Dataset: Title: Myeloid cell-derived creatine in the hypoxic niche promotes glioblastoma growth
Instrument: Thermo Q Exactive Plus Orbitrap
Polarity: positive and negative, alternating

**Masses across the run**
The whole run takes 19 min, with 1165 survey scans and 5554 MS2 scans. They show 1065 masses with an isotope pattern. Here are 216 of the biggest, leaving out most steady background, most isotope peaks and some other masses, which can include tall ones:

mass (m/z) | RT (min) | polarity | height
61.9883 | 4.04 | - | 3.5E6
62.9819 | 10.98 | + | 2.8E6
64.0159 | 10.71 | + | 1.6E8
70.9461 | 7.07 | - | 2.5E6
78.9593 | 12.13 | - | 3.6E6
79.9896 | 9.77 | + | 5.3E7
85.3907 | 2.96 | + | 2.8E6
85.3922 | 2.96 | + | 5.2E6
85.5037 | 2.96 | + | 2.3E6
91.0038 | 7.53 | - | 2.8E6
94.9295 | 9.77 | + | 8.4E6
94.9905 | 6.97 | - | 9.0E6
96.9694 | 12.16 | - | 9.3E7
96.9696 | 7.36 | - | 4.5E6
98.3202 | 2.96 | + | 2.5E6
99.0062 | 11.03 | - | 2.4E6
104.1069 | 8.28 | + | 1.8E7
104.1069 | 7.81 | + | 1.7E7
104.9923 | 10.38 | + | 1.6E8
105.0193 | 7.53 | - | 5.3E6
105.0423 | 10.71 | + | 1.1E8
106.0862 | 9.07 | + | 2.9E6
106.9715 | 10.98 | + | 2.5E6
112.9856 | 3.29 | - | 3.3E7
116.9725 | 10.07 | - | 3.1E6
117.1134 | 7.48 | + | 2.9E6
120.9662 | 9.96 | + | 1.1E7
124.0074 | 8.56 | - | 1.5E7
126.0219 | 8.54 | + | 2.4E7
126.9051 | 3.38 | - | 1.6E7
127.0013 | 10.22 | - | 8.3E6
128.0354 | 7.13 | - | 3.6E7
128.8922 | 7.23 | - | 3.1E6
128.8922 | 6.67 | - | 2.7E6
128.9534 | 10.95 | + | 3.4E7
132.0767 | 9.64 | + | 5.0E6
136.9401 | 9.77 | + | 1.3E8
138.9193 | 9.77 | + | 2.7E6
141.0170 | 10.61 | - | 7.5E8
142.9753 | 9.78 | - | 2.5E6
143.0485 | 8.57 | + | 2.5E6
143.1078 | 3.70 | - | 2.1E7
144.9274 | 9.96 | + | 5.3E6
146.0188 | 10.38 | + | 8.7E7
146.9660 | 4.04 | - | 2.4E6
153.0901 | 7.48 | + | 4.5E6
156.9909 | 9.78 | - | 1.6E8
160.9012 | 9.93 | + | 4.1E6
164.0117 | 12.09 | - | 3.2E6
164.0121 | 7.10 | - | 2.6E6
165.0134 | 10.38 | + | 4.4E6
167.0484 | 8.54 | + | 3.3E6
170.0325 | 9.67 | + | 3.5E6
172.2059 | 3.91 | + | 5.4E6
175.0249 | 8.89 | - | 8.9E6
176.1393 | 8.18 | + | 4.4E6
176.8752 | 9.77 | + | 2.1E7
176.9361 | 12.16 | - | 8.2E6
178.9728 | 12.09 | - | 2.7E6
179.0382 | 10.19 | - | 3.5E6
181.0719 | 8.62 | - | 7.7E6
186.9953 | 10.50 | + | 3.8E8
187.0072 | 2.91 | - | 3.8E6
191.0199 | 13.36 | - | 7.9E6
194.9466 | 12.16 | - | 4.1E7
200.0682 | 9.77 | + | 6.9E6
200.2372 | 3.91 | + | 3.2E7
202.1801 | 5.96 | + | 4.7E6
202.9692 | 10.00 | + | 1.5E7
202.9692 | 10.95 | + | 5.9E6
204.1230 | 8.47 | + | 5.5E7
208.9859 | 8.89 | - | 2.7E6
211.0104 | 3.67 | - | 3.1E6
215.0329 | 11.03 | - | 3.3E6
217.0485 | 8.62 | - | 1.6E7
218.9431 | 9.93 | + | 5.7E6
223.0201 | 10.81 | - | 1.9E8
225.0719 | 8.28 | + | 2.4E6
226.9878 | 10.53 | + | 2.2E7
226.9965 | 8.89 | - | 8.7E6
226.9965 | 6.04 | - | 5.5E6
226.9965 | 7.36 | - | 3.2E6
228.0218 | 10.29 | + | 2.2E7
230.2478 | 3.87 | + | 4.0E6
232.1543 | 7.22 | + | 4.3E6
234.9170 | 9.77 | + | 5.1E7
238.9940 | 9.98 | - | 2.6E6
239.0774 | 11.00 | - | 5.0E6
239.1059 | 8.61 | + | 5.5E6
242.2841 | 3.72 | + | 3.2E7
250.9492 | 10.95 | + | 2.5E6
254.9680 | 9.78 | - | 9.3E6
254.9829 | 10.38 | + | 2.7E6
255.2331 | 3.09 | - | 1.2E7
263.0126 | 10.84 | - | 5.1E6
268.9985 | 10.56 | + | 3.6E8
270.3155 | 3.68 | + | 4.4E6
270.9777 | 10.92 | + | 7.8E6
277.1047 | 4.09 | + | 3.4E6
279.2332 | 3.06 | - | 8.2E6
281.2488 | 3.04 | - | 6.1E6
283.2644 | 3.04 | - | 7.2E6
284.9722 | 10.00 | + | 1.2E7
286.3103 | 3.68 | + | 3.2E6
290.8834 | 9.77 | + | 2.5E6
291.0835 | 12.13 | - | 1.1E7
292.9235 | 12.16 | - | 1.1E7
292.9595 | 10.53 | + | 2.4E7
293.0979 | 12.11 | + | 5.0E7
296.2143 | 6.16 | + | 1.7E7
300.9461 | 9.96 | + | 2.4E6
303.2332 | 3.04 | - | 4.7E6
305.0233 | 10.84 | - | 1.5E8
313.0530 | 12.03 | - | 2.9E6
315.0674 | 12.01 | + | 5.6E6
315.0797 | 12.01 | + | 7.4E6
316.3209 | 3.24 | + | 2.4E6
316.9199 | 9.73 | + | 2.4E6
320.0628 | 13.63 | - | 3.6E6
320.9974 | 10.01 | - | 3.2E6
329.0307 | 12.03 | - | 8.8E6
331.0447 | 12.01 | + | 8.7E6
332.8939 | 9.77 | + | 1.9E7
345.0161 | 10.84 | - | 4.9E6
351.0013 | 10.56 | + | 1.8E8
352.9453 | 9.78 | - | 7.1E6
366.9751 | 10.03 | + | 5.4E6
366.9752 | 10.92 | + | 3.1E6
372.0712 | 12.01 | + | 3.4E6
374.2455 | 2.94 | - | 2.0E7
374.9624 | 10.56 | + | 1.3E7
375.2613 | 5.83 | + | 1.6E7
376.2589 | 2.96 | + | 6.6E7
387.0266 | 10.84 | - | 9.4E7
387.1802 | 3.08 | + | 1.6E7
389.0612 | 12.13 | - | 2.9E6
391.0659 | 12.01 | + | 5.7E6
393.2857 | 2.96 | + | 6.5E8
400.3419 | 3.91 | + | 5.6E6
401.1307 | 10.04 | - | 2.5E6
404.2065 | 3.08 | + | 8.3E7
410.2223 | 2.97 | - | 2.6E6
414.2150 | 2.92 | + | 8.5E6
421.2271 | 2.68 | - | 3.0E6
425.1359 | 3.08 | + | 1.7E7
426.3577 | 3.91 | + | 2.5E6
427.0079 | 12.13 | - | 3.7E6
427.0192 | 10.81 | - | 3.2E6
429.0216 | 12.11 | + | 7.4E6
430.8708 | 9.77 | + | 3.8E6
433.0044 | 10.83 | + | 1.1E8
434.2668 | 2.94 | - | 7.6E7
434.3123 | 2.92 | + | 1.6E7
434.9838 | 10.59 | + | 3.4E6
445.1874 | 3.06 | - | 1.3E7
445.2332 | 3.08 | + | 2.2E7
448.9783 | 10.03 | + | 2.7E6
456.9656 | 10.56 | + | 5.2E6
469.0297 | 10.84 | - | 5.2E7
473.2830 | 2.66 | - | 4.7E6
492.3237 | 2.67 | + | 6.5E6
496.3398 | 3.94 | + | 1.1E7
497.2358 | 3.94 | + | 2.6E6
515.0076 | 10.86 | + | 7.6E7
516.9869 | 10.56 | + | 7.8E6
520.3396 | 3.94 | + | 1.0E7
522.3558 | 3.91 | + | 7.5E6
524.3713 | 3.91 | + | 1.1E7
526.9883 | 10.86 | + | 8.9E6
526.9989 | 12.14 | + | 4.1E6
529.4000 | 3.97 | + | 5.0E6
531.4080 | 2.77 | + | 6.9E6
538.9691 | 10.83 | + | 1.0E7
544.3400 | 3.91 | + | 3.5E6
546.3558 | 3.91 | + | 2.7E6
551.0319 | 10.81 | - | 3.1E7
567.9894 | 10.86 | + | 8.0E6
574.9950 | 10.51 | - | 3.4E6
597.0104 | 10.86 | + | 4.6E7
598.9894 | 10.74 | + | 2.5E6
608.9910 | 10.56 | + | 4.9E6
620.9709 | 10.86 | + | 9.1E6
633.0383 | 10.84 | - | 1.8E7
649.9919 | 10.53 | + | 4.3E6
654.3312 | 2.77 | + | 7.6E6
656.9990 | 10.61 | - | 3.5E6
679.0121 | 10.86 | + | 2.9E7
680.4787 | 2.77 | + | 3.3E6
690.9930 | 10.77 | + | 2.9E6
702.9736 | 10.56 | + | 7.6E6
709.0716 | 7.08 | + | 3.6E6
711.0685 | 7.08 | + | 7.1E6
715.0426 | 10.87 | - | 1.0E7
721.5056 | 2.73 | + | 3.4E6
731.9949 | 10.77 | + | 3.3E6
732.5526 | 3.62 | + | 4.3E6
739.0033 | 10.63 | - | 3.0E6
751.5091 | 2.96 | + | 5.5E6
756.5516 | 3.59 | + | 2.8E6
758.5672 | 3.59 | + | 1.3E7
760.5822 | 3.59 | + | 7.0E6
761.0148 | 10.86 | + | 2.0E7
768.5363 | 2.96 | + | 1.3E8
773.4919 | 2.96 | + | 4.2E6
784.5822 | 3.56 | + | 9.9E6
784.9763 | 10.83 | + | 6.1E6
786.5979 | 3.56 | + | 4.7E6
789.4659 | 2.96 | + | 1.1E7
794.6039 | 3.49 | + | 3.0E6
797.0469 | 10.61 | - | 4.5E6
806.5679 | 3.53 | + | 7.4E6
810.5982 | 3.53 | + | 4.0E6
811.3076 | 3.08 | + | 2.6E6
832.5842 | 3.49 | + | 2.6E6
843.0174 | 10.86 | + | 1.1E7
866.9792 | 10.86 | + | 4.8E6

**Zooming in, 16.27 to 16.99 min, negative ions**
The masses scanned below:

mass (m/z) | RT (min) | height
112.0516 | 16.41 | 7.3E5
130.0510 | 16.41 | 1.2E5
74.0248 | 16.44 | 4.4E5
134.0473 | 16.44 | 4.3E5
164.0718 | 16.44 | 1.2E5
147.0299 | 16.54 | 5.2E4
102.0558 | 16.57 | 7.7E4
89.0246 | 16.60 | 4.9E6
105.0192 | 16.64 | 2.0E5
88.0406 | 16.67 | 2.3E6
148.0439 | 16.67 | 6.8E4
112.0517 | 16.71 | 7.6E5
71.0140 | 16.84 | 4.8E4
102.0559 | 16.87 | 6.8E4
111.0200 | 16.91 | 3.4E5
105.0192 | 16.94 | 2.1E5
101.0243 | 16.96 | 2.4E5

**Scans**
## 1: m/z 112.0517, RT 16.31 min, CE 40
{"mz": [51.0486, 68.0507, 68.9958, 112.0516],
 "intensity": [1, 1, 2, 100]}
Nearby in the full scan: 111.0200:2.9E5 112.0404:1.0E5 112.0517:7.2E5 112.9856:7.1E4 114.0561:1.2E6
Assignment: Likely formula C4H7N3O ([M-H]-, ion C4H6N3O-).

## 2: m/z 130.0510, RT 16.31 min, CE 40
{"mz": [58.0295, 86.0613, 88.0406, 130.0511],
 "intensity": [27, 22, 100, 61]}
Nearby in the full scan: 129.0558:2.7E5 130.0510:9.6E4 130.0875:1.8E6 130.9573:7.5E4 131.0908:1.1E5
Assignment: [M-H]- of C5H9NO3; a weak lead is N-acetylalanine, CC(=O)NC(C)C(=O)O or something close to it. The spectrum may be mixed.
Candidates for C5H9NO3 [M-H]-, with the chance of each:
  0.26 N-acetylalanine, CC(=O)NC(C)C(=O)O
  0.17 N-Acetyl-beta-alanine, CC(=O)NCCC(=O)O
  0.57 other
Assigned peaks:
  58.0295: C2H4NO- loss of C3H4O2
  86.0613: C4H8NO- loss of CO2
  88.0406: C3H6NO2- loss of C2H2O
  130.0511: precursor

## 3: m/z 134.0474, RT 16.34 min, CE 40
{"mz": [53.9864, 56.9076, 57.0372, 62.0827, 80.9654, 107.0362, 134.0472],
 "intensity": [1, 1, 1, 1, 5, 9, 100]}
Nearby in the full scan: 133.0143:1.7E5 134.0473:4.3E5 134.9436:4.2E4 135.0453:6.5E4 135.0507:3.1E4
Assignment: Ion formula probably C5H4N5-.

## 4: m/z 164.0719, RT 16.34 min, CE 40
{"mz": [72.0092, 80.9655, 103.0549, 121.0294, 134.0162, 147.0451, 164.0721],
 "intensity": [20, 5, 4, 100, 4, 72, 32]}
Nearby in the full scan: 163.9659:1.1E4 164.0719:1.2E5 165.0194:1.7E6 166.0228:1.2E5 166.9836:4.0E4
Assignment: Tentatively Phenylalanine, NC(Cc1ccccc1)C(=O)O (C9H11NO2, [M-H]-).
Candidates for C9H11NO2 [M-H]-, with the chance of each:
  0.54 Phenylalanine, NC(Cc1ccccc1)C(=O)O
  0.46 other
Assigned peaks:
  72.0092: C2H2NO2- loss of C7H8
  103.0549: C8H7- loss of CH3NO2
  121.0294: C7H5O2- loss of C2H5N
  147.0451: C9H7O2- loss of NH3
  164.0721: precursor

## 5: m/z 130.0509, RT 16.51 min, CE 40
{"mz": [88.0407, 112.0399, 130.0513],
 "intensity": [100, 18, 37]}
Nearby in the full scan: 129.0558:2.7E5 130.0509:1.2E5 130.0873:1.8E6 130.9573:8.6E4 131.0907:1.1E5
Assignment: Likely formula C5H9NO3 ([M-H]-, ion C5H8NO3-). This scan alone may not settle the call. The spectrum may be mixed.
Assigned peaks:
  88.0407: C3H6NO2- loss of C2H2O
  112.0399: C5H6NO2- loss of H2O
  130.0513: precursor

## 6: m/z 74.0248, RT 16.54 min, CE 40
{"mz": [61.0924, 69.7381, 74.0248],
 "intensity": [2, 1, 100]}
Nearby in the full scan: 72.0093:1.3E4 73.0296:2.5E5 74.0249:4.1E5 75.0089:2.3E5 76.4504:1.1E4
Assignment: Ion formula probably C2H4NO2-. This scan alone may not settle the call.

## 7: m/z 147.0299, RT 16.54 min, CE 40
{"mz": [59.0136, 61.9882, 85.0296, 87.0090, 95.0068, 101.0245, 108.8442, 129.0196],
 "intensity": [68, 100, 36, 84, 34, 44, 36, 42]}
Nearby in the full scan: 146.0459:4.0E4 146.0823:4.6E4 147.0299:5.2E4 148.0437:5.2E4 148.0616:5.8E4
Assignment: The ion is C5H7O5-.
Assigned peaks:
  59.0136: C2H3O2- loss of C3H4O3
  85.0296: C4H5O2- loss of CH2O3
  87.0090: C3H3O3- loss of C2H4O2
  101.0245: C4H5O3- loss of CH2O2
  129.0196: C5H5O4- loss of H2O

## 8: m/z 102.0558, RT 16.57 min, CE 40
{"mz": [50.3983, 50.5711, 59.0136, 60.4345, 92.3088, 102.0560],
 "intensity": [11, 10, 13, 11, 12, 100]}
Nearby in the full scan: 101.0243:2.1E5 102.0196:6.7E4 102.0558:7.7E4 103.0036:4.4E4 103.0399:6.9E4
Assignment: The ion is C4H8NO2-. This scan alone may not settle the call. The spectrum may be mixed.

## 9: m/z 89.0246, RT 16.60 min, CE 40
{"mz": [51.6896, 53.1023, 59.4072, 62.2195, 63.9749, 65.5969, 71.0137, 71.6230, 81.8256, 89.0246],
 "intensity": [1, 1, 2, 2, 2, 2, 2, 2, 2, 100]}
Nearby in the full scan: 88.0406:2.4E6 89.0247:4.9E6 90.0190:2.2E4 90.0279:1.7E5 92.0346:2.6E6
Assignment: The ion is C3H5O3-. This scan alone may not settle the call.

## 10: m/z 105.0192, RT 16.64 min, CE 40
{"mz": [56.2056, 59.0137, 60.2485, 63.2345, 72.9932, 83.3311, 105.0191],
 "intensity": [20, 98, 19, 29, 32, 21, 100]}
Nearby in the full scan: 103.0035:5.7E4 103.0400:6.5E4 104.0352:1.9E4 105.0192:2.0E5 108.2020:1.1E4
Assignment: The ion is C3H5O4-.
Assigned peaks:
  59.0137: C2H3O2- loss of CH2O2
  72.9932: C2HO3- loss of CH4O
  105.0191: precursor

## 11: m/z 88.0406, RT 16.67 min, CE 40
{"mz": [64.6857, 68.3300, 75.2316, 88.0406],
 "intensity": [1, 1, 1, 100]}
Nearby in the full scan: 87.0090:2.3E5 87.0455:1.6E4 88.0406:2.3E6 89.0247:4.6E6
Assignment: The ion is C3H6NO2-. Possibly formed in the source.

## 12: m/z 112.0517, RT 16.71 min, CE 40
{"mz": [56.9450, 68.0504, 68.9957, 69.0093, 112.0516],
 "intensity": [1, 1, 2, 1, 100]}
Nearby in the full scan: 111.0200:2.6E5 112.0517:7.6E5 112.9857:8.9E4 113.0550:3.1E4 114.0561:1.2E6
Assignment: Likely formula C4H7N3O ([M-H]-, ion C4H6N3O-).

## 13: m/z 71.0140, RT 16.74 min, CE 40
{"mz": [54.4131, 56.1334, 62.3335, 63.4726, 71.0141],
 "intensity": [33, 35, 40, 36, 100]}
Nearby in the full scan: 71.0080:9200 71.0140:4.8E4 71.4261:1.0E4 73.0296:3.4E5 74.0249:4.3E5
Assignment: Ion formula probably C3H3O2-. Another ion of the same compound would help confirm this. Much of the strong signal is not assigned to this ion.

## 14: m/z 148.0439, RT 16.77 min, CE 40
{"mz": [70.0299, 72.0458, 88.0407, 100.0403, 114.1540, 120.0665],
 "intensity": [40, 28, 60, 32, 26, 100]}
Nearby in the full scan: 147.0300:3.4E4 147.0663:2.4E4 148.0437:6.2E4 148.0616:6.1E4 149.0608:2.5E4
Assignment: The ion is C5H10NO2S-.
Assigned peaks:
  70.0299: C3H4NO- loss of C2H6OS
  72.0458: C3H6NO- loss of C2H4OS
  88.0407: C3H6NO2- loss of C2H4S
  100.0403: C4H6NO2- loss of CH4S

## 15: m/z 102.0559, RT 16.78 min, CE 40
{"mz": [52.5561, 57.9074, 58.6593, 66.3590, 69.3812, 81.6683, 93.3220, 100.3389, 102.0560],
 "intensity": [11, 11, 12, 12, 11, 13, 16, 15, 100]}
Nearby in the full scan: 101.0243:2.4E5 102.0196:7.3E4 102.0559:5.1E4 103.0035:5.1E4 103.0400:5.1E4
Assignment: The ion is C4H8NO2-. This scan alone may not settle the call. The spectrum may be mixed.

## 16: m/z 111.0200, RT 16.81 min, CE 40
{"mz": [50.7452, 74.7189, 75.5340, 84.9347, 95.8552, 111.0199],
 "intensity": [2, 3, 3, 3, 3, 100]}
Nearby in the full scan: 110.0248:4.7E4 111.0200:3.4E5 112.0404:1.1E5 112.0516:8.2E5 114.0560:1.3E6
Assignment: The ion is C4H3N2O2-. This scan alone may not settle the call.

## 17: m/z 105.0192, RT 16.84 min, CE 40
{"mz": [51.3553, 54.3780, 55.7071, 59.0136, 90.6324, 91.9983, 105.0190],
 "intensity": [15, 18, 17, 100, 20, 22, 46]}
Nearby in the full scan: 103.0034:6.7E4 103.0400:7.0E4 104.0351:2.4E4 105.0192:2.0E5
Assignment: The ion is C3H5O4-.
Assigned peaks:
  59.0136: C2H3O2- loss of CH2O2
  105.0190: precursor

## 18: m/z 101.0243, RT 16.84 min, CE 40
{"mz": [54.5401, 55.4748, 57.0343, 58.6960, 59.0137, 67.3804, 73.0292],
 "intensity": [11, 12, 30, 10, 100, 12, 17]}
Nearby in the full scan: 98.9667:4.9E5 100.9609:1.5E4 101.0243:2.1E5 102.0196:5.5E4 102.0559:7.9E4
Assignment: The ion is C4H5O3-.
Assigned peaks:
  57.0343: C3H5O- loss of CO2
  59.0137: C2H3O2- loss of C2H2O
  73.0292: C3H5O2- loss of CO

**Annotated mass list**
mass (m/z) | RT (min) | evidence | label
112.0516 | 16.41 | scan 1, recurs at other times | probably C4H7N3O [M-H]- (perhaps background, or a peak's tail)
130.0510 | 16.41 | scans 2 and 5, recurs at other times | tentatively N-acetylalanine or an isomer, C5H9NO3 [M-H]- (the spectrum may be mixed) (perhaps background, or a peak's tail)
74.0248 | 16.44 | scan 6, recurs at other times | tentatively C2H4NO2- (perhaps background, or a peak's tail)
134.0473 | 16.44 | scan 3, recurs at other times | tentatively C5H4N5- (perhaps background, or a peak's tail)
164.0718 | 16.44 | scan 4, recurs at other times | tentatively Phenylalanine, C9H11NO2 [M-H]- (perhaps background, or a peak's tail)
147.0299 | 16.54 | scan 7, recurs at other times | C5H7O5- (perhaps background, or a peak's tail)
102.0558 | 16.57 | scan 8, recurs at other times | probably C4H8NO2- (the spectrum may be mixed) (perhaps background, or a peak's tail)
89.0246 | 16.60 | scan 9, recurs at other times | probably C3H5O3- (perhaps background, or a peak's tail)
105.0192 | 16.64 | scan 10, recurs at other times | C3H5O4- (perhaps background, or a peak's tail)
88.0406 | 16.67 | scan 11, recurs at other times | probably C3H6NO2- (perhaps background, or a peak's tail)
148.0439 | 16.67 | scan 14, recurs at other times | C5H10NO2S- (perhaps background, or a peak's tail)
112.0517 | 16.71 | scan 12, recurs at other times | probably C4H7N3O [M-H]- (perhaps background, or a peak's tail)
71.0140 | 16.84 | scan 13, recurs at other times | tentatively C3H3O2- (the spectrum may be mixed) (perhaps background, or a peak's tail)
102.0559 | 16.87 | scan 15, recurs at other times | probably C4H8NO2- (the spectrum may be mixed) (perhaps background, or a peak's tail)
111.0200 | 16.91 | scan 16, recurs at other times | probably C4H3N2O2- (perhaps background, or a peak's tail)
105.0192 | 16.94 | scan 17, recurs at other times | C3H5O4- (perhaps background, or a peak's tail)
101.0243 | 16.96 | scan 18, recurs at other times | C4H5O3- (perhaps background, or a peak's tail)